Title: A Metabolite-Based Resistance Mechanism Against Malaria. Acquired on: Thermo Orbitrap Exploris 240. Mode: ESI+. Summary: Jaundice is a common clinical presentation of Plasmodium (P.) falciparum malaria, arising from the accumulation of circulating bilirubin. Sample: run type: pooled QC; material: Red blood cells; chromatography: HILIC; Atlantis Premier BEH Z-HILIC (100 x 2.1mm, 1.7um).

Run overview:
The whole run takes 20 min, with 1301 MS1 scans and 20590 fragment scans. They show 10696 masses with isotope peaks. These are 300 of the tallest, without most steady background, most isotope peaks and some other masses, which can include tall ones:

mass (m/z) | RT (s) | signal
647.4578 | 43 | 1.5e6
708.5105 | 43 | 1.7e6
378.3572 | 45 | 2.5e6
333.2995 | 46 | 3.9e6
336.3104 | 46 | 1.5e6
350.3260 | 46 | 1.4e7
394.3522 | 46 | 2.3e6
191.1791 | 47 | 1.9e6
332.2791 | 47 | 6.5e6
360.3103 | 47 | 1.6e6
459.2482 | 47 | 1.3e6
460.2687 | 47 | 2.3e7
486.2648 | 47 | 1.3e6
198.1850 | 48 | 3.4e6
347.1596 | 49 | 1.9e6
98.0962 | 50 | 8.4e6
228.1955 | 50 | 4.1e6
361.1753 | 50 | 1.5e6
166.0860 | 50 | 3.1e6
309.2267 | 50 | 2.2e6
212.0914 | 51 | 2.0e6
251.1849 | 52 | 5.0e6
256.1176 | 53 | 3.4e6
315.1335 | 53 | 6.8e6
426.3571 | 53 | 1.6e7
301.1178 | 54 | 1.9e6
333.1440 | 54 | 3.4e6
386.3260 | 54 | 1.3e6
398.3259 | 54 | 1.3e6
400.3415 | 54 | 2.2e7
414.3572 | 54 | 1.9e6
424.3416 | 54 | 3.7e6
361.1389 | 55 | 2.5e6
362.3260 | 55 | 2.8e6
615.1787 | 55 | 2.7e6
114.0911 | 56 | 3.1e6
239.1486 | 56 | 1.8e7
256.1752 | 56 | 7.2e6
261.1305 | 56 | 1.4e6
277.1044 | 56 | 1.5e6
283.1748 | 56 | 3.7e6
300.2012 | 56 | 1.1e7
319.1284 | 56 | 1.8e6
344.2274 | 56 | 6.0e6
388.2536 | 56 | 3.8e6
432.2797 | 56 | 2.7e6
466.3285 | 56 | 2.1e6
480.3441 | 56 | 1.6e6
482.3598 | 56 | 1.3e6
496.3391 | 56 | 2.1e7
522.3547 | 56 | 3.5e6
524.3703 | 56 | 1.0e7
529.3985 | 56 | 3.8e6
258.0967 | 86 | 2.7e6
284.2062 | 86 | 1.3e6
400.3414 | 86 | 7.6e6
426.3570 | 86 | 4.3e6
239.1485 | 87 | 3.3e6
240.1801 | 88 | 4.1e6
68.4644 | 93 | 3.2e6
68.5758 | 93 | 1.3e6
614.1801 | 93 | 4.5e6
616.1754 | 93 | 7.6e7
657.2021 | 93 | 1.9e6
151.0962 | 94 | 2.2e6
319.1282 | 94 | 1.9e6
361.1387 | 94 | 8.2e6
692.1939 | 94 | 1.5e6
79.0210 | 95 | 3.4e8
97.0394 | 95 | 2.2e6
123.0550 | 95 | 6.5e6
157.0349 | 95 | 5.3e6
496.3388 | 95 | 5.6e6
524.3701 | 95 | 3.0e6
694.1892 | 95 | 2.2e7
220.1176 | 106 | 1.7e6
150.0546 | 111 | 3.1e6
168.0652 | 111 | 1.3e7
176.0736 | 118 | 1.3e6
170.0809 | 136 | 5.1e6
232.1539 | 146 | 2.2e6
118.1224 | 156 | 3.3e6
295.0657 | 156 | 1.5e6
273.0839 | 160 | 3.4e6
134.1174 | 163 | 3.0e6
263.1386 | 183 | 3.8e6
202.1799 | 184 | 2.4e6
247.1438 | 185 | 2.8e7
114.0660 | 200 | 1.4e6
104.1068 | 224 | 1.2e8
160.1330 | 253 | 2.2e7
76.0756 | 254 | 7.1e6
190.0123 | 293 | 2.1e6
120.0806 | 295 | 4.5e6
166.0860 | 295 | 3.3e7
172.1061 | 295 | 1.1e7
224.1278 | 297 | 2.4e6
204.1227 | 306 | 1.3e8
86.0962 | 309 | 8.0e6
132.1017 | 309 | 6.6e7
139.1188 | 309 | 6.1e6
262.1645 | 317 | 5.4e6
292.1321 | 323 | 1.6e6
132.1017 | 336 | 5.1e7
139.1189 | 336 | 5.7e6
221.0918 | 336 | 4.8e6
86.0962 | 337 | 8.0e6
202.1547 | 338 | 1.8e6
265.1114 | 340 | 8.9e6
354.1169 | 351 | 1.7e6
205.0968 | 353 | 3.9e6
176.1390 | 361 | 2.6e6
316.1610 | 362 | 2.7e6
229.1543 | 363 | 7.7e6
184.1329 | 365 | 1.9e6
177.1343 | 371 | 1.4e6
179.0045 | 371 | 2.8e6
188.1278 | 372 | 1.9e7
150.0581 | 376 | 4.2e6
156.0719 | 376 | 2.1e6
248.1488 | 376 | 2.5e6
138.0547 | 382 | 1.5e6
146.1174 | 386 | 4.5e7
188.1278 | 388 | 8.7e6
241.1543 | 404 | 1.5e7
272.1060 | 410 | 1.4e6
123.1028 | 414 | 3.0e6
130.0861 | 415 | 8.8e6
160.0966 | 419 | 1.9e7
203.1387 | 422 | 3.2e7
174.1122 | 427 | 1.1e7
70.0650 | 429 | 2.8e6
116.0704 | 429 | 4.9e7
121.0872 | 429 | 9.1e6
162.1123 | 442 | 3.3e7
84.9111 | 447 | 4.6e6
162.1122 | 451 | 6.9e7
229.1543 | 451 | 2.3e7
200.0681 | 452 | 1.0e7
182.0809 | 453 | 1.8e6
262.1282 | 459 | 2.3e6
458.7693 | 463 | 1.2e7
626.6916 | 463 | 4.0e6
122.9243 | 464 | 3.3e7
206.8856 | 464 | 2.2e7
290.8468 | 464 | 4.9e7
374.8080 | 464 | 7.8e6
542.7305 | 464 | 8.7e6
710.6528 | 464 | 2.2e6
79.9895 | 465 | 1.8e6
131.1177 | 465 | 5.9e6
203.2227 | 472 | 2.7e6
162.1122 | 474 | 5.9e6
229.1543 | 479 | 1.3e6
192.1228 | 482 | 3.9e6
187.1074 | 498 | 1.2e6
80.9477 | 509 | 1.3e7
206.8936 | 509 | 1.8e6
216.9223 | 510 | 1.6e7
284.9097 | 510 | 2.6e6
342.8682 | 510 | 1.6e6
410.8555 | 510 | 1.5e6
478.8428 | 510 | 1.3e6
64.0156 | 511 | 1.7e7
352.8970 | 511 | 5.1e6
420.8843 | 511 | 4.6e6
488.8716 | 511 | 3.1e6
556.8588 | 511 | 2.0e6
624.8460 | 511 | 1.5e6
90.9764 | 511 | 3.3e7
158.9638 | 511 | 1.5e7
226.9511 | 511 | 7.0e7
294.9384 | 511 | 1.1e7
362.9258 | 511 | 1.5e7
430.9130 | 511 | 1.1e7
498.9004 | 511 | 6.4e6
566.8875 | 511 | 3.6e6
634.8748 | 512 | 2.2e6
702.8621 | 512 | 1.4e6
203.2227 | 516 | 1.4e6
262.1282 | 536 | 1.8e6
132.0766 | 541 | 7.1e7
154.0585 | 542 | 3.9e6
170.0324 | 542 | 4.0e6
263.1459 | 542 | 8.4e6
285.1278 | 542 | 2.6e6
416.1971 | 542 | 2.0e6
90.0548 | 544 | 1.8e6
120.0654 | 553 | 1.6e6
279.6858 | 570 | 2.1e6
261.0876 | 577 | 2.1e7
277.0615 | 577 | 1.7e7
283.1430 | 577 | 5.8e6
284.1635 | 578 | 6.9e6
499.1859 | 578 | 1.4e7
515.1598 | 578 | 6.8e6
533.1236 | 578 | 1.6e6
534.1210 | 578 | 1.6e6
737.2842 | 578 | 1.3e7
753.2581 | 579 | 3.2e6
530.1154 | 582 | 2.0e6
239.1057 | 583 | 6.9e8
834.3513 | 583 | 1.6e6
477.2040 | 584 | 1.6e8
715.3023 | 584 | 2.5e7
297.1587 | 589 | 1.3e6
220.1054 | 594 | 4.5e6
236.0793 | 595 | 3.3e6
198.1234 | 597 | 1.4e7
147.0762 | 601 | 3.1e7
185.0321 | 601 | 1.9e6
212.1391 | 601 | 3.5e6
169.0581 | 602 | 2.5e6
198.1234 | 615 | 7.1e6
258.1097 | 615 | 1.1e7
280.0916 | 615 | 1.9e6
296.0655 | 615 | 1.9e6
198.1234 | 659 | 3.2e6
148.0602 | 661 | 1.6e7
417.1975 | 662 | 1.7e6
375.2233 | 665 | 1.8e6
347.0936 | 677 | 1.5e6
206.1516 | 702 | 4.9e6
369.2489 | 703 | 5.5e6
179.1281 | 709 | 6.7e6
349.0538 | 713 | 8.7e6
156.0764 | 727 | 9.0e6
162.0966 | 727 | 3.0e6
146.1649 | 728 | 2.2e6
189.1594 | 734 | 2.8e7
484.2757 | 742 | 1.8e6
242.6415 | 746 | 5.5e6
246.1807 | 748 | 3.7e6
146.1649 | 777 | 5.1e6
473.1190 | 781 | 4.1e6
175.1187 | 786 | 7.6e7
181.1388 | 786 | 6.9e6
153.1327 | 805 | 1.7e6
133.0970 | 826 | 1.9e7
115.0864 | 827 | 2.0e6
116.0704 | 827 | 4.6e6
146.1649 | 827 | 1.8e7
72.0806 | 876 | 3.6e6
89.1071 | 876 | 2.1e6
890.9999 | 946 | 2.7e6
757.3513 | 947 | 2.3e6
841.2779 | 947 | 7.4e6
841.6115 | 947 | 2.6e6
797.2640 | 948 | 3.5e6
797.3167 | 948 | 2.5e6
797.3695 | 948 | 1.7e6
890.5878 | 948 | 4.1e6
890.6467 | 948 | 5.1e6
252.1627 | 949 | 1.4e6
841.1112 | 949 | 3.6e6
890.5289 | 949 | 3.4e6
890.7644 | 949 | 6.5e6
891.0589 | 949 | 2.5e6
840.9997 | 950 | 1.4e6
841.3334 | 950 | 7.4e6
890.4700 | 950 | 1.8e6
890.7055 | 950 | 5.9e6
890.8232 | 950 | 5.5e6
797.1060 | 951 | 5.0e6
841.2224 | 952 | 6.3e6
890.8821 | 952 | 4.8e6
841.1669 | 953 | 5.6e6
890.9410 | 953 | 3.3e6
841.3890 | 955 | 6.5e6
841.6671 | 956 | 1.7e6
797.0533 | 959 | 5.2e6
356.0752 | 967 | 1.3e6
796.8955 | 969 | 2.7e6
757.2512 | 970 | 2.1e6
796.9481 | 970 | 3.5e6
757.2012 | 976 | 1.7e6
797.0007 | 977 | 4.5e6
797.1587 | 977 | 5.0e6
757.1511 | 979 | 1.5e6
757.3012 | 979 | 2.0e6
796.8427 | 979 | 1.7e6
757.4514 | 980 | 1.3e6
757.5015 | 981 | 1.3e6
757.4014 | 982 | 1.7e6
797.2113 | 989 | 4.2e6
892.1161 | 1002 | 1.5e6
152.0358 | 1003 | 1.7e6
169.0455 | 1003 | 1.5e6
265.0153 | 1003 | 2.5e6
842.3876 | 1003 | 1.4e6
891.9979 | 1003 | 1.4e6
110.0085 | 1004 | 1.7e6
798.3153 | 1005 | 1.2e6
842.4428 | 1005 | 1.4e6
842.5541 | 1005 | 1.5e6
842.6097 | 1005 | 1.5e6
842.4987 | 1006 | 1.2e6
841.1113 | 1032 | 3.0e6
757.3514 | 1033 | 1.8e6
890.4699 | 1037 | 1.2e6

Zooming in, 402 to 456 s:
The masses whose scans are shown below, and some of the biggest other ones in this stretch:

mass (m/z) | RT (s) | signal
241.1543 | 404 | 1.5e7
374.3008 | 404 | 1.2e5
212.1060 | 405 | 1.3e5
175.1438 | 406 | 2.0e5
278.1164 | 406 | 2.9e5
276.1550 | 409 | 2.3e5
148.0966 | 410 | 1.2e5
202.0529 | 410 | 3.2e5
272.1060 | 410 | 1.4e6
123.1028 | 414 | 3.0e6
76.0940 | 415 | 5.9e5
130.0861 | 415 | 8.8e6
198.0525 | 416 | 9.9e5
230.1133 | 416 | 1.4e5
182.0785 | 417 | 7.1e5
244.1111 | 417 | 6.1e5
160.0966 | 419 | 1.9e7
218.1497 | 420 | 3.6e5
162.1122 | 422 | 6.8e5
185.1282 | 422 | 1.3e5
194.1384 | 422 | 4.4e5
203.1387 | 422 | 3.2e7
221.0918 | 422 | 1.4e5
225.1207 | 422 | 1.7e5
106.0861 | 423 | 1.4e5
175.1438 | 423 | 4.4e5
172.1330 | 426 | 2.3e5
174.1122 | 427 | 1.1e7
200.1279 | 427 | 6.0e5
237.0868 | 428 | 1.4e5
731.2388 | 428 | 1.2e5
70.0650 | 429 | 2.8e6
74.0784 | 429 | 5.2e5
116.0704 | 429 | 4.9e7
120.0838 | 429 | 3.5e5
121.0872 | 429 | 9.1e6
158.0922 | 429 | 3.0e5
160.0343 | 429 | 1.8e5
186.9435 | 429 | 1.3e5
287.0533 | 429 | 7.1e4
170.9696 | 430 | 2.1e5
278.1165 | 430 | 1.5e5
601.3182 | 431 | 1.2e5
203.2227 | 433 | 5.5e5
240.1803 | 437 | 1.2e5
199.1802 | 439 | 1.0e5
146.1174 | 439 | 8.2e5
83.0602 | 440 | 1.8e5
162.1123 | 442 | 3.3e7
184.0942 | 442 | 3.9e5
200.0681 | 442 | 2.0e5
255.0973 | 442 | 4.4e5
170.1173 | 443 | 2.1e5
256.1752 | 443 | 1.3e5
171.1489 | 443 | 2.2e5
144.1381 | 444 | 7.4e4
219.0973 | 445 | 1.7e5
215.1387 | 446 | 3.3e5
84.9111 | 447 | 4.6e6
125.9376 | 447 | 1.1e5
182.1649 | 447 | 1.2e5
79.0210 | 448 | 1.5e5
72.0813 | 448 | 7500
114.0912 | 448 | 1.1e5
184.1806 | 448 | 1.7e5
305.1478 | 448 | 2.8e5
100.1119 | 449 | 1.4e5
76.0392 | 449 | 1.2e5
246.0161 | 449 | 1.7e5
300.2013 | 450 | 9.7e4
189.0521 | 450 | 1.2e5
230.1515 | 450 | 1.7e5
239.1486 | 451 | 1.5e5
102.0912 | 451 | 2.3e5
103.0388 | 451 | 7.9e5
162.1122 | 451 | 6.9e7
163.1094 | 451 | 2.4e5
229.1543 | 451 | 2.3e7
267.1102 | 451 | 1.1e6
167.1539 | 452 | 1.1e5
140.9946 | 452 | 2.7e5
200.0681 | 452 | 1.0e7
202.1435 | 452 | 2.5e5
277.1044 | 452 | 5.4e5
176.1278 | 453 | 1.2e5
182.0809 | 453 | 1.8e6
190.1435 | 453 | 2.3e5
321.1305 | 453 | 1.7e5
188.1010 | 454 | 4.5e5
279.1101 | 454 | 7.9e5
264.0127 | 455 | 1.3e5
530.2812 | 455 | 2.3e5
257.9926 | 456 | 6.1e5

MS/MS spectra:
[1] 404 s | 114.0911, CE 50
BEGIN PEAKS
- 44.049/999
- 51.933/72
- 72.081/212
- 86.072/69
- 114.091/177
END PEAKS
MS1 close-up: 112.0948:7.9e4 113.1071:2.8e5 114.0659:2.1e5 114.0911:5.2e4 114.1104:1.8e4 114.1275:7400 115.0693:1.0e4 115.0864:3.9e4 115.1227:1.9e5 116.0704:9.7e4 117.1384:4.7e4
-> The ion is C6H12NO+. Estimated probability 0.99.
Peak assignments: 114.091 = precursor | 72.081 = C4H10N+ loss of C2H2O | 44.049 = C2H6N+ loss of C4H6O

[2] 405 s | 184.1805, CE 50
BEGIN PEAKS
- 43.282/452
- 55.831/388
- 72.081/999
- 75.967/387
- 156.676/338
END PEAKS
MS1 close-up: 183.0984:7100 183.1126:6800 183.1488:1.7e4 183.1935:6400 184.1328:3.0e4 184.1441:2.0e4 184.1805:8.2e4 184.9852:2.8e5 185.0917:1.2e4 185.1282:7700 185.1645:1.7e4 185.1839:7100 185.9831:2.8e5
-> The ion is C10H22N3+. This scan alone may not settle the call. Some main peaks are unassigned, so the spectrum may be mixed.

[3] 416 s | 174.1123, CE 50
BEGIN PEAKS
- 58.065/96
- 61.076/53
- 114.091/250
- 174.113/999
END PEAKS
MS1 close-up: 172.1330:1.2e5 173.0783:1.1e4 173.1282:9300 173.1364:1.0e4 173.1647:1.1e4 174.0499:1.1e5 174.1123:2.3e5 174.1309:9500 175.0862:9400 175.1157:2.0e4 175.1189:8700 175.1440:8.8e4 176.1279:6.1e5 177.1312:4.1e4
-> Ion C8H16NO3+, likely [M+H]+ of C8H15NO3; structure open. Estimated probability 0.83.
Peak assignments: 174.113 = precursor | 114.091 = C6H12NO+ loss of C2H4O2 | 58.065 = C3H8N+
Ranked candidates for C8H15NO3 [M+H]+: 6-Acetamidohexanoic acid, CC(=O)NCCCCCC(=O)O 0.30 | not listed 0.70

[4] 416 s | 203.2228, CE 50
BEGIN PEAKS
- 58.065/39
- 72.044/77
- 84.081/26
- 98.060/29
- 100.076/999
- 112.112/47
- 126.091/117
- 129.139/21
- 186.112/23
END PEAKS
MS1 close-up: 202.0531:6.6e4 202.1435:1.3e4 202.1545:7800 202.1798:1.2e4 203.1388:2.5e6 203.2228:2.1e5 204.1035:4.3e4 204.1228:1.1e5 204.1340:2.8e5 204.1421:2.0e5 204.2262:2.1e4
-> Best ion formula, uncertain: C10H27N4+. The spectrum may be mixed.

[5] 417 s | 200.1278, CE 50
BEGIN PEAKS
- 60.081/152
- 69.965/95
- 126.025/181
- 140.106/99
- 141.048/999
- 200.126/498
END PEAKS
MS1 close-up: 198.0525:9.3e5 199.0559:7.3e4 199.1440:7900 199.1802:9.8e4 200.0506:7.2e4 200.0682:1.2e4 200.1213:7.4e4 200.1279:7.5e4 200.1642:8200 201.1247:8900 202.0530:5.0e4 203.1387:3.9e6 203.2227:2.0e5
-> The ion is C10H18NO3+. This scan alone may not settle the call. Some main peaks are unassigned, so the spectrum may be mixed. The spectrum may be mixed.

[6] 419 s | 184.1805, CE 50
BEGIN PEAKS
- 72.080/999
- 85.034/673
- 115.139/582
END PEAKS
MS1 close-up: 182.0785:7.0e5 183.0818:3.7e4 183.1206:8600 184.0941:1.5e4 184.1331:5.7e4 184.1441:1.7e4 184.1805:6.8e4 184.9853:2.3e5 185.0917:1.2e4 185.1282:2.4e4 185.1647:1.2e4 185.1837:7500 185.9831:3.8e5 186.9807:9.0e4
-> Best ion formula, uncertain: C10H22N3+. The spectrum may be mixed.

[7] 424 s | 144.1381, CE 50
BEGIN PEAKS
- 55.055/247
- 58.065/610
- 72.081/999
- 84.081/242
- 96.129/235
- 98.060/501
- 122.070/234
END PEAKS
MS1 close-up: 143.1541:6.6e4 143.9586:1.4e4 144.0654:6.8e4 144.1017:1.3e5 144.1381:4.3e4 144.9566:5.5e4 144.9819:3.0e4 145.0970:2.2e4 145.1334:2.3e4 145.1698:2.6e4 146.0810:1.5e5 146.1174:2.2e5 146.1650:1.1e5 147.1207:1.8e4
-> The ion is C8H18NO+. Estimated probability 0.99.
Peak assignments: 84.081 = C5H10N+ loss of C3H8O | 72.081 = C4H10N+ loss of C4H8O | 58.065 = C3H8N+ loss of C5H10O | 55.055 = C4H7+ loss of C4H11NO

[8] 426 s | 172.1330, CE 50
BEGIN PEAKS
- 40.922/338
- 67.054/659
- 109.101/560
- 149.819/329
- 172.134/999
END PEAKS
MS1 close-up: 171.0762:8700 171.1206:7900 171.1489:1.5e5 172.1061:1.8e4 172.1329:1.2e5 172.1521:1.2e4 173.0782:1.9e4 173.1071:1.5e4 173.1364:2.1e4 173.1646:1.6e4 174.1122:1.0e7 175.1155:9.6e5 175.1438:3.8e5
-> The ion is C9H18NO2+. Estimated probability 0.99.
Peak assignments: 172.134 = precursor | 109.101 = C8H13+ loss of CH5NO2 | 67.054 = C5H7+

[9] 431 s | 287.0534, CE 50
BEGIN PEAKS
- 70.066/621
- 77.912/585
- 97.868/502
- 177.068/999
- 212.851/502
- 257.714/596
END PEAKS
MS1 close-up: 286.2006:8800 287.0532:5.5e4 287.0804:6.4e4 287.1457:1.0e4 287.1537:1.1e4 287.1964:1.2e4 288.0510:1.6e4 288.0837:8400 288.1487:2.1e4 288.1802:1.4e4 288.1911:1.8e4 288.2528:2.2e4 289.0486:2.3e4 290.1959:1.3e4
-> Reads as inorganic or metal-containing ion. Estimated probability 0.65. The spectrum may be mixed.

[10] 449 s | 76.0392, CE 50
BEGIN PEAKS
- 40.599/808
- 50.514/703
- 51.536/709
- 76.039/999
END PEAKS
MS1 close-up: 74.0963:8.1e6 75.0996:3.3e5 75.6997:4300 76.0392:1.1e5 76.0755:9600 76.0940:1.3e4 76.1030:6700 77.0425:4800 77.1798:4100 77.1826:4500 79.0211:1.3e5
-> Best ion formula, uncertain: C2H6NO2+. This scan alone may not settle the call. Some main peaks are unassigned, so the spectrum may be mixed.

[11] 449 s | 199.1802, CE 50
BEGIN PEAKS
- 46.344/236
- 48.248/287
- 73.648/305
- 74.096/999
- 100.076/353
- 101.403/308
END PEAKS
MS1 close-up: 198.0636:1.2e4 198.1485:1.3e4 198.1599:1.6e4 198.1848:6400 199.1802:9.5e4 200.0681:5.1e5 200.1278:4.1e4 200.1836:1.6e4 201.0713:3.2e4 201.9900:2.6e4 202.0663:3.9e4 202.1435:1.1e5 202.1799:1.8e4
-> Ion C11H23N2O+, likely [M+H]+ of C11H22N2O; structure open. Estimated probability 0.89. Class: Organic carbonic acids and derivatives.
Peak assignments: 100.076 = C5H10NO+ loss of C6H13N | 74.096 = C4H12N+
Ranked candidates for C11H22N2O [M+H]+: 3-cyclohexyl-1,1-diethylurea, CCN(CC)C(=O)NC1CCCCC1 0.22 | not listed 0.78

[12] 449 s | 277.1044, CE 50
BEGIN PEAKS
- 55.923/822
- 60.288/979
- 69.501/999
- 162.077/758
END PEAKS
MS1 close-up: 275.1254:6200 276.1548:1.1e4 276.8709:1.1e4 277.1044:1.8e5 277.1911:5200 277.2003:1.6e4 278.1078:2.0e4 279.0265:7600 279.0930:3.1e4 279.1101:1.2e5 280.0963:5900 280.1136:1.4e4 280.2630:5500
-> Best ion formula, uncertain: C10H22KO6+. This ion alone may not settle the call. Some main peaks are unassigned, so the spectrum may be mixed.

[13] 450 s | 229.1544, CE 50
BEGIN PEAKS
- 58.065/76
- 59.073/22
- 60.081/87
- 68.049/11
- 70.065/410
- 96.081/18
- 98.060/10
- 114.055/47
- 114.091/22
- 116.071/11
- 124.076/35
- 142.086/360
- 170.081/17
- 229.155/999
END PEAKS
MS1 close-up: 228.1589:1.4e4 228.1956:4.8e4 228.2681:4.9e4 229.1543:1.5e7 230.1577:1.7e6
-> Tentatively Tmap, CC(C(=O)N1CCCC1C(=O)[O-])[N+](C)(C)C (C11H21N2O3, [M]+). Estimated probability 0.70. Class: Carboxylic acids and derivatives.
Peak assignments: 229.155 = precursor | 170.081 = C8H12NO3+ loss of C3H9N | 142.086 = C7H12NO2+ loss of C4H9NO | 124.076 = C7H10NO+ | 114.091 = C6H12NO+ | 114.055 = C5H8NO2+ | 96.081 = C6H10N+ | 70.065 = C4H8N+ | 60.081 = C3H10N+ | 58.065 = C3H8N+
Ranked candidates for C11H20N2O3 [M]+: Tmap, CC(C(=O)N1CCCC1C(=O)[O-])[N+](C)(C)C 0.70 | not listed 0.30

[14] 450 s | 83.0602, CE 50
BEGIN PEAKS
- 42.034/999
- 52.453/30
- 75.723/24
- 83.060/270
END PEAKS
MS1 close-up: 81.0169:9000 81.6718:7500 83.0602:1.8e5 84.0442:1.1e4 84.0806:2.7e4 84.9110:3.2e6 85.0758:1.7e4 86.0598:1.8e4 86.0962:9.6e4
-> The ion is C4H7N2+. This scan alone may not settle the call. Estimated probability 0.98.
Peak assignments: 83.060 = precursor | 42.034 = C2H4N+ loss of C2H3N

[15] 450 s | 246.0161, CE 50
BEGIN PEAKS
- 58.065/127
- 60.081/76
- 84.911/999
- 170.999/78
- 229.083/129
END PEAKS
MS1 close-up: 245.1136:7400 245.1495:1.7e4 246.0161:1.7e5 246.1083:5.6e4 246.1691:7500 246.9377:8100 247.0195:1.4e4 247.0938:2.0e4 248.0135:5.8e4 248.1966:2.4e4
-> Not annotated.

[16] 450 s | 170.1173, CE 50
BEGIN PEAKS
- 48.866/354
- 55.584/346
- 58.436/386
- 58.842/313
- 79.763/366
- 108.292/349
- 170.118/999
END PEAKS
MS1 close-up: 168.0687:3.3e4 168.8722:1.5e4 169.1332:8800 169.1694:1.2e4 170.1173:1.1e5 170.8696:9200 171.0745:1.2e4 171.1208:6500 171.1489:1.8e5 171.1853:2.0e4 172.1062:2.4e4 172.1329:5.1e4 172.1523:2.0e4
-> Best ion formula, uncertain: C9H16NO2+. This scan alone may not settle the call. Some main peaks are unassigned, so the spectrum may be mixed.

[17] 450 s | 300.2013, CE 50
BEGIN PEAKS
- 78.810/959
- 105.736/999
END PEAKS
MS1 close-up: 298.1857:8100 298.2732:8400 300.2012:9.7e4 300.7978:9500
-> Best ion formula, uncertain: C12H30NO7+. This ion alone may not settle the call. Some main peaks are unassigned, so the spectrum may be mixed.

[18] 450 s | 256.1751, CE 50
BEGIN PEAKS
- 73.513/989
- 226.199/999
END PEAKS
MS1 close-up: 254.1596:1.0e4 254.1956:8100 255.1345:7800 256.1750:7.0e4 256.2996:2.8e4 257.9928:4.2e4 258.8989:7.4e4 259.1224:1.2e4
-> Best ion formula, uncertain: C10H26NO6+. This ion alone may not settle the call. Some main peaks are unassigned, so the spectrum may be mixed.

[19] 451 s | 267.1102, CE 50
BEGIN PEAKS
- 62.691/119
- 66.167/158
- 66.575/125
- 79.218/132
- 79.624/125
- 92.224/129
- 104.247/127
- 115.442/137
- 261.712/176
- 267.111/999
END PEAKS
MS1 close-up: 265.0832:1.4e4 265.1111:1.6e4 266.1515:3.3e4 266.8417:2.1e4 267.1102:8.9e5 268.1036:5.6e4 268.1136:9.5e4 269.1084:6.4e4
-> The ion is C11H20KN2O3+. This ion alone may not settle the call. Some main peaks are unassigned, so the spectrum may be mixed.

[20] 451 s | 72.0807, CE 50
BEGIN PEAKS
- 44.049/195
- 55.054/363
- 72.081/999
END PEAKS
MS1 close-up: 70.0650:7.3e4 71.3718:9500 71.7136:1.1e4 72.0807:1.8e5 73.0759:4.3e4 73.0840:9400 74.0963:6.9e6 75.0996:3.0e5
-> Ion C4H10N+, likely [M+H]+ of C4H9N; structure open. Estimated probability 0.88.
Peak assignments: 72.081 = precursor | 55.054 = C4H7+ loss of NH3 | 44.049 = C2H6N+ loss of C2H4
Ranked candidates for C4H9N [M+H]+: Pyrrolidine, C1CCNC1 0.18 | butan-1-imine, CCCC=N 0.03 | not listed 0.79

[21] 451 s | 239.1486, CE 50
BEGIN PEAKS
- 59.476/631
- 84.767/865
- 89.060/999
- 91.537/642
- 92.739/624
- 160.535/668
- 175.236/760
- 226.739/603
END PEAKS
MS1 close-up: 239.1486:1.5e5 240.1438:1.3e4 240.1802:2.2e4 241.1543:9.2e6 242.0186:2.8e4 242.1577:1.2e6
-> The ion is C10H23O6+. This scan alone may not settle the call. Some main peaks are unassigned, so the spectrum may be mixed.

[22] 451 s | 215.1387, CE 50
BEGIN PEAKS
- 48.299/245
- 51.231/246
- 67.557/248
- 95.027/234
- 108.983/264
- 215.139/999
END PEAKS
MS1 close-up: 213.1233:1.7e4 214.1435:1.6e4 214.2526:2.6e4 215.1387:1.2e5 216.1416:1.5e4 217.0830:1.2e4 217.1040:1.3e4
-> Best ion formula, uncertain: C10H19N2O3+. This scan alone may not settle the call. Some main peaks are unassigned, so the spectrum may be mixed.

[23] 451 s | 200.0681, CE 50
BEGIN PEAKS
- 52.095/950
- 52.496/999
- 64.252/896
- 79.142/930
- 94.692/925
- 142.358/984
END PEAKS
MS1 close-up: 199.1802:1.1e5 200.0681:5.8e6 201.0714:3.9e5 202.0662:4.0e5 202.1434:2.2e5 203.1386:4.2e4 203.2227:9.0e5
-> The ion is C7H15KNO3+. This ion alone may not settle the call. Some main peaks are unassigned, so the spectrum may be mixed.

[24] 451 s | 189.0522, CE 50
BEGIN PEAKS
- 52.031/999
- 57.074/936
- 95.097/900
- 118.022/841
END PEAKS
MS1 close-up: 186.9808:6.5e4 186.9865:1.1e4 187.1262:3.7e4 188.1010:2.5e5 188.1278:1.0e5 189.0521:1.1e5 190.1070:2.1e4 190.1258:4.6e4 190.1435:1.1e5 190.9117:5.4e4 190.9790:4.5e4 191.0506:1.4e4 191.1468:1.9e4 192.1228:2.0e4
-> Best ion formula, uncertain: C6H14KO4+. This ion alone may not settle the call. Some main peaks are unassigned, so the spectrum may be mixed.

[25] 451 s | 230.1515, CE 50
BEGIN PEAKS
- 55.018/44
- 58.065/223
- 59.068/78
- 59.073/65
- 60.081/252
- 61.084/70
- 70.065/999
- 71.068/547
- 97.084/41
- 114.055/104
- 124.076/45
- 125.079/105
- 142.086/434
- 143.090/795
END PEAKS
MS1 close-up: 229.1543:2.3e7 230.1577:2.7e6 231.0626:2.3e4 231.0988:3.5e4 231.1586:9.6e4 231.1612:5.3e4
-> By mass alone: 142.086 C7H12NO2+, 114.055 C5H8NO2+, 70.065 C4H8N+, 60.081 C3H10N+, 58.065 C3H8N+. The spectrum may be mixed.

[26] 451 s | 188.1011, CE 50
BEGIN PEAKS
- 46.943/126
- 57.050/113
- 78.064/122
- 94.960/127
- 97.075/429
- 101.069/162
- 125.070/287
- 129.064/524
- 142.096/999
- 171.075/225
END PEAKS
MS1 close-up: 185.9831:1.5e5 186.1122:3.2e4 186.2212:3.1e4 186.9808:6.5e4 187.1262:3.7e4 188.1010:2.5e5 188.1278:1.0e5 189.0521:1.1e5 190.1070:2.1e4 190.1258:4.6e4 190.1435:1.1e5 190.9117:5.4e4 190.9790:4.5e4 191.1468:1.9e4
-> Precursor loses NH3 to 171.075, CH2O2 to 142.096.

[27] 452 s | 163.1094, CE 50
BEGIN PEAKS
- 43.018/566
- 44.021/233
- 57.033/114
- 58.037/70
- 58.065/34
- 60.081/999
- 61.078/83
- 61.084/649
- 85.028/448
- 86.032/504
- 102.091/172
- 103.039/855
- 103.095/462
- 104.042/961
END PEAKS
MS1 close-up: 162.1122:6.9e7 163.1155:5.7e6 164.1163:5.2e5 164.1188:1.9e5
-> By mass alone: 103.039 C4H7O3+, 102.091 C5H12NO+, 60.081 C3H10N+, 57.033 C3H5O+, 43.018 C2H3O+. The spectrum may be mixed.

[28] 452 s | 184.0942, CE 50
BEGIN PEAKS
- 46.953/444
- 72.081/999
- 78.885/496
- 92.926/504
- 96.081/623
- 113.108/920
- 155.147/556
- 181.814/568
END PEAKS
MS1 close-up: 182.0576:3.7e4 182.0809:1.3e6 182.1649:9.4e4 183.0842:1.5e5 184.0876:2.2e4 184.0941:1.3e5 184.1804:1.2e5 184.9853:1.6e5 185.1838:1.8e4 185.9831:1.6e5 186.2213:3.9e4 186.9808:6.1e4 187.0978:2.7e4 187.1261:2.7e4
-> Best ion formula, uncertain: C7H15NNaO3+. This scan alone may not settle the call. Some main peaks are unassigned, so the spectrum may be mixed. The spectrum may be mixed.

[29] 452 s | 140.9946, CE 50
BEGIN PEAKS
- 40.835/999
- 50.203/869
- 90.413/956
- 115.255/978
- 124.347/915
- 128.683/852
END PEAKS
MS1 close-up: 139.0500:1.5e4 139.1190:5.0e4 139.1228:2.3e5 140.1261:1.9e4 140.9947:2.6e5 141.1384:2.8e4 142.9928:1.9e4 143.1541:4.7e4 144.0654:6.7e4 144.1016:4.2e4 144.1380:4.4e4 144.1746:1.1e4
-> The ion is C4H6KO3+. This ion alone may not settle the call. Some main peaks are unassigned, so the spectrum may be mixed.

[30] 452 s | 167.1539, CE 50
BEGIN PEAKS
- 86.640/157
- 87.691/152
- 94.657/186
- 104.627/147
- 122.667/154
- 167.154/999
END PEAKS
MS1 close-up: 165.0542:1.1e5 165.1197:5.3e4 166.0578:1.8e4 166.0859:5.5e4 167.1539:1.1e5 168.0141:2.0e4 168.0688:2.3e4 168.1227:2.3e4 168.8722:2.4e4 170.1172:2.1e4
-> Best ion formula, uncertain: C10H19N2+. This ion alone may not settle the call.

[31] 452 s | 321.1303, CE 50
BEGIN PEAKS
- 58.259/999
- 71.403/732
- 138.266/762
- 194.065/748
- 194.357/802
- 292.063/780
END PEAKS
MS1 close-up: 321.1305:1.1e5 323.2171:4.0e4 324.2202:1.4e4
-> Best ion formula, uncertain: C12H26KO7+. This ion alone may not settle the call. Some main peaks are unassigned, so the spectrum may be mixed.

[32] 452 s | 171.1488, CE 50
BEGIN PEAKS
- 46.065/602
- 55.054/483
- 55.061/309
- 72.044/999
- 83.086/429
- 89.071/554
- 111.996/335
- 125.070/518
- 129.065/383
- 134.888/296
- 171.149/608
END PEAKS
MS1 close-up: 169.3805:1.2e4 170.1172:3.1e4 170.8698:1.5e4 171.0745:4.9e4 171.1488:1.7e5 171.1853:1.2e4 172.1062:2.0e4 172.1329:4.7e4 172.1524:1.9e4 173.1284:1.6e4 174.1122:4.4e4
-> [M+H]+ of C9H18N2O, probably 3-Cyclohexyl-1,1-dimethylurea, CN(C)C(=O)NC1CCCCC1. Estimated probability 0.87. Class: Organic carbonic acids and derivatives.
Peak assignments: 171.149 = precursor | 89.071 = C3H9N2O+ loss of C6H10 | 83.086 = C6H11+ from *C1CCCCC1 | 72.044 = C3H6NO+ loss of C6H13N | 55.054 = C4H7+ | 46.065 = C2H8N+
Ranked candidates for C9H18N2O [M+H]+: 3-Cyclohexyl-1,1-dimethylurea, CN(C)C(=O)NC1CCCCC1 0.87 | not listed 0.13

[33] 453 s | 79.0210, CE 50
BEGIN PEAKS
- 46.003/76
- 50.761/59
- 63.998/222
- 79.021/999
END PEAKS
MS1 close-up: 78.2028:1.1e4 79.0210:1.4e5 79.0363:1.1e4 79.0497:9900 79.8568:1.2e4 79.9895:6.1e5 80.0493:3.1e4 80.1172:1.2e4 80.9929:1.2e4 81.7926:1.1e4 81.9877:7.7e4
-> [M+H]+ of C2H6OS, probably Dimethyl sulfoxide, C[S+](C)[O-]. Estimated probability 0.83. Class: Sulfoxides. This scan alone may not settle the call.
Ranked candidates for C2H6OS [M+H]+: Dimethyl sulfoxide, C[S+](C)[O-] 0.83 | 2-Mercaptoethanol, OCCS 0.03 | not listed 0.14

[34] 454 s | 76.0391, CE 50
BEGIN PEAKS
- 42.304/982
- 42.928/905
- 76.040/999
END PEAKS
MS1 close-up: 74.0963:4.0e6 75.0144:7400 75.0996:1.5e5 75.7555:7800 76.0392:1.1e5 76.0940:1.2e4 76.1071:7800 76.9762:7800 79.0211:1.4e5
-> Best ion formula, uncertain: C2H6NO2+. This scan alone may not settle the call. Some main peaks are unassigned, so the spectrum may be mixed.

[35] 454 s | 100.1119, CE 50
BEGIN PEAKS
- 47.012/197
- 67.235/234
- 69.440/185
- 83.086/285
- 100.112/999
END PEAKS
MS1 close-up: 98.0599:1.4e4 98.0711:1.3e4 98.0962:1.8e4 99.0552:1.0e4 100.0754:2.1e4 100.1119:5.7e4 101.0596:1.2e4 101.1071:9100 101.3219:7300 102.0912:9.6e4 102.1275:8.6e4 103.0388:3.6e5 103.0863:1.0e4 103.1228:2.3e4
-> The ion is C6H14N+. This scan alone may not settle the call.

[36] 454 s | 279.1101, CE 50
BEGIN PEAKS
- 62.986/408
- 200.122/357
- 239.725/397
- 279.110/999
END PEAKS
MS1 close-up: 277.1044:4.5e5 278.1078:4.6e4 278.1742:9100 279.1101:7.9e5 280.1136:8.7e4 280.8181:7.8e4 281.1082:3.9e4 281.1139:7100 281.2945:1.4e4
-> The ion is C12H20KN2O3+. This ion alone may not settle the call. Some main peaks are unassigned, so the spectrum may be mixed.

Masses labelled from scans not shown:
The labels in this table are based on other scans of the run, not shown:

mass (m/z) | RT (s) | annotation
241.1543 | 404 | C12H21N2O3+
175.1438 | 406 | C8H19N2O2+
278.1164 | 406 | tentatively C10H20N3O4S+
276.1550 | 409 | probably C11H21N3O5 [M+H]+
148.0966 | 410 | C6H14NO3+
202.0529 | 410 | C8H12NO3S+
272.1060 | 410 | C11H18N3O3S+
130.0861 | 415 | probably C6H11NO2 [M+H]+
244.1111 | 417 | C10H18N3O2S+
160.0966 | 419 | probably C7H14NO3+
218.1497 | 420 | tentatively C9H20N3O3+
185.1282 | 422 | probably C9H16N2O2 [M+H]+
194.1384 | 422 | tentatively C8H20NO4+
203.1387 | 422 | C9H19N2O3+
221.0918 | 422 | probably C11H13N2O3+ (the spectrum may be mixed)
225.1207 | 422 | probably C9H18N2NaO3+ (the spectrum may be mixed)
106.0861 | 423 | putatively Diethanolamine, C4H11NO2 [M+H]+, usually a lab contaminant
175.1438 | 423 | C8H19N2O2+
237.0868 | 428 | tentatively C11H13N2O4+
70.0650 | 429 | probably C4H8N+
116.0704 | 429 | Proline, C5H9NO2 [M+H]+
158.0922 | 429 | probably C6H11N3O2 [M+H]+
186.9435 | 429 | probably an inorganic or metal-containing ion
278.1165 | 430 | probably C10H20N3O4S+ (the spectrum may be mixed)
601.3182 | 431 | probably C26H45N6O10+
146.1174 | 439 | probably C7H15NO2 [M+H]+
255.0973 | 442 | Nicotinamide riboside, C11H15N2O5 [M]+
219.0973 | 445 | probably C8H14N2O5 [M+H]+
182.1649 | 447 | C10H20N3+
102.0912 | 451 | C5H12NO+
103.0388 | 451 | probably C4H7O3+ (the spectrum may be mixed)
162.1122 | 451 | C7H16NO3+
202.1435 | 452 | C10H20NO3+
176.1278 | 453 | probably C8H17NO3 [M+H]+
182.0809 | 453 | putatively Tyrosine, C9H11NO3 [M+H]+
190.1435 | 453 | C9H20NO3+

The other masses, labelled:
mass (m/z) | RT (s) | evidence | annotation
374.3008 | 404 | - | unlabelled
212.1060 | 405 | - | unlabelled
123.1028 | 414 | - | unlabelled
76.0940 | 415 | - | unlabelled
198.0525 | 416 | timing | probably [M+K]+ of the molecule that gives 160.0966 (C7H13NO3)
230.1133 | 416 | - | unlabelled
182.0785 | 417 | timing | probably [M+Na]+ of the molecule that gives 160.0966 (C7H13NO3)
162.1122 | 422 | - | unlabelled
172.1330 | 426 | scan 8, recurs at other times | C9H18NO2+ (perhaps background, or a peak's tail)
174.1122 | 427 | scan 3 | probably C8H15NO3 [M+H]+
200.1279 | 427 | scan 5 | probably C10H18NO3+ (the spectrum may be mixed)
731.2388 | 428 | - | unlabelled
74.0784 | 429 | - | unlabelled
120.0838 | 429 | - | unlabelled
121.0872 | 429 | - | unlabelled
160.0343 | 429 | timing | probably [M+2Na-H]+ of the molecule that gives 116.0704 (Proline)
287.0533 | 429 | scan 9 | probably an inorganic or metal-containing ion
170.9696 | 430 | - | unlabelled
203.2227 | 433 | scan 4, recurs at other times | tentatively C10H27N4+ (the spectrum may be mixed) (perhaps background, or a peak's tail)
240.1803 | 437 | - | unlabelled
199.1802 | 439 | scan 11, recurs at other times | probably C11H22N2O [M+H]+ (perhaps background, or a peak's tail)
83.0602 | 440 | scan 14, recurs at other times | probably C4H7N2+ (perhaps background, or a peak's tail)
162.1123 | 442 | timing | probably [M+H]+ of the molecule that gives 184.0942 (tentatively C7H15NO3)
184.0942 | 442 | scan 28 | tentatively C7H15NNaO3+ (the spectrum may be mixed), which with 162.1123 and 200.0681 fits [M+Na]+ of C7H15NO3
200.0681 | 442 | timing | probably [M+K]+ of the molecule that gives 184.0942 (tentatively C7H15NO3)
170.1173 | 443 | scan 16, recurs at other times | tentatively C9H16NO2+ (the spectrum may be mixed) (perhaps background, or a peak's tail)
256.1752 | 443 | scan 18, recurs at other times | tentatively C10H26NO6+ (the spectrum may be mixed) (perhaps background, or a peak's tail)
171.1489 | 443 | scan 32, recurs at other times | likely 3-Cyclohexyl-1,1-dimethylurea, C9H18N2O [M+H]+ (perhaps background, or a peak's tail)
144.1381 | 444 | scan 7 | C8H18NO+
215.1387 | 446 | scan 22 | tentatively C10H19N2O3+ (the spectrum may be mixed)
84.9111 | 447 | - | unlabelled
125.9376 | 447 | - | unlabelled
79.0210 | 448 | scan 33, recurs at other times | likely Dimethyl sulfoxide, C2H6OS [M+H]+, usually a lab contaminant (perhaps background, or a peak's tail)
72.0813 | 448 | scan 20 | probably C4H9N [M+H]+
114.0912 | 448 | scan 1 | C6H12NO+
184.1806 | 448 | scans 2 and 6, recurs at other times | probably C10H22N3+ (the spectrum may be mixed) (perhaps background, or a peak's tail)
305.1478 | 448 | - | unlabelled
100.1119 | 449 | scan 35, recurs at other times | probably C6H14N+ (perhaps background, or a peak's tail)
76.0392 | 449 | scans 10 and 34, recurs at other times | tentatively C2H6NO2+ (the spectrum may be mixed) (perhaps background, or a peak's tail)
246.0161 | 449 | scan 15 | unlabelled
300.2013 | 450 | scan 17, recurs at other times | tentatively C12H30NO7+ (the spectrum may be mixed) (perhaps background, or a peak's tail)
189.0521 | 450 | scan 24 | tentatively C6H14KO4+ (the spectrum may be mixed)
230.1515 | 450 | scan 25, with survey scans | probably an isotope peak of 229.1543
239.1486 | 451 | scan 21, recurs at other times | probably C10H23O6+ (the spectrum may be mixed) (perhaps background, or a peak's tail)
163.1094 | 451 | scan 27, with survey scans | probably an isotope peak of 162.1122
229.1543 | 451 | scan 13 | tentatively Tmap, C11H21N2O3 [M]+
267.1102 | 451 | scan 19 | probably C11H20KN2O3+ (the spectrum may be mixed)
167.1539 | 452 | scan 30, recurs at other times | tentatively C10H19N2+ (perhaps background, or a peak's tail)
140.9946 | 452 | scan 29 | probably C4H6KO3+ (the spectrum may be mixed)
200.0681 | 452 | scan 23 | probably C7H15KNO3+ (the spectrum may be mixed)
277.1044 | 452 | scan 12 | tentatively C10H22KO6+ (the spectrum may be mixed)
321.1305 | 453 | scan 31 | tentatively C12H26KO7+ (the spectrum may be mixed)
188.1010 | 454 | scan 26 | unlabelled
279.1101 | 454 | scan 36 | probably C12H20KN2O3+ (the spectrum may be mixed)
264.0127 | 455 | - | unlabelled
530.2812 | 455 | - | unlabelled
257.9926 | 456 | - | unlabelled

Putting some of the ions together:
- At 419 s, 3 masses probably come from one molecule, C7H13NO3: 160.0966 [M+H]+, 182.0785 [M+Na]+ and 198.0525 [M+K]+.
- At 429 s, 2 masses probably come from one molecule, Proline (C5H9NO2): 116.0704 [M+H]+ and 160.0343 [M+2Na-H]+.
- At 442 s, 3 masses probably come from one molecule, C7H15NO3: 184.0942 [M+Na]+, 162.1123 [M+H]+ and 200.0681 [M+K]+.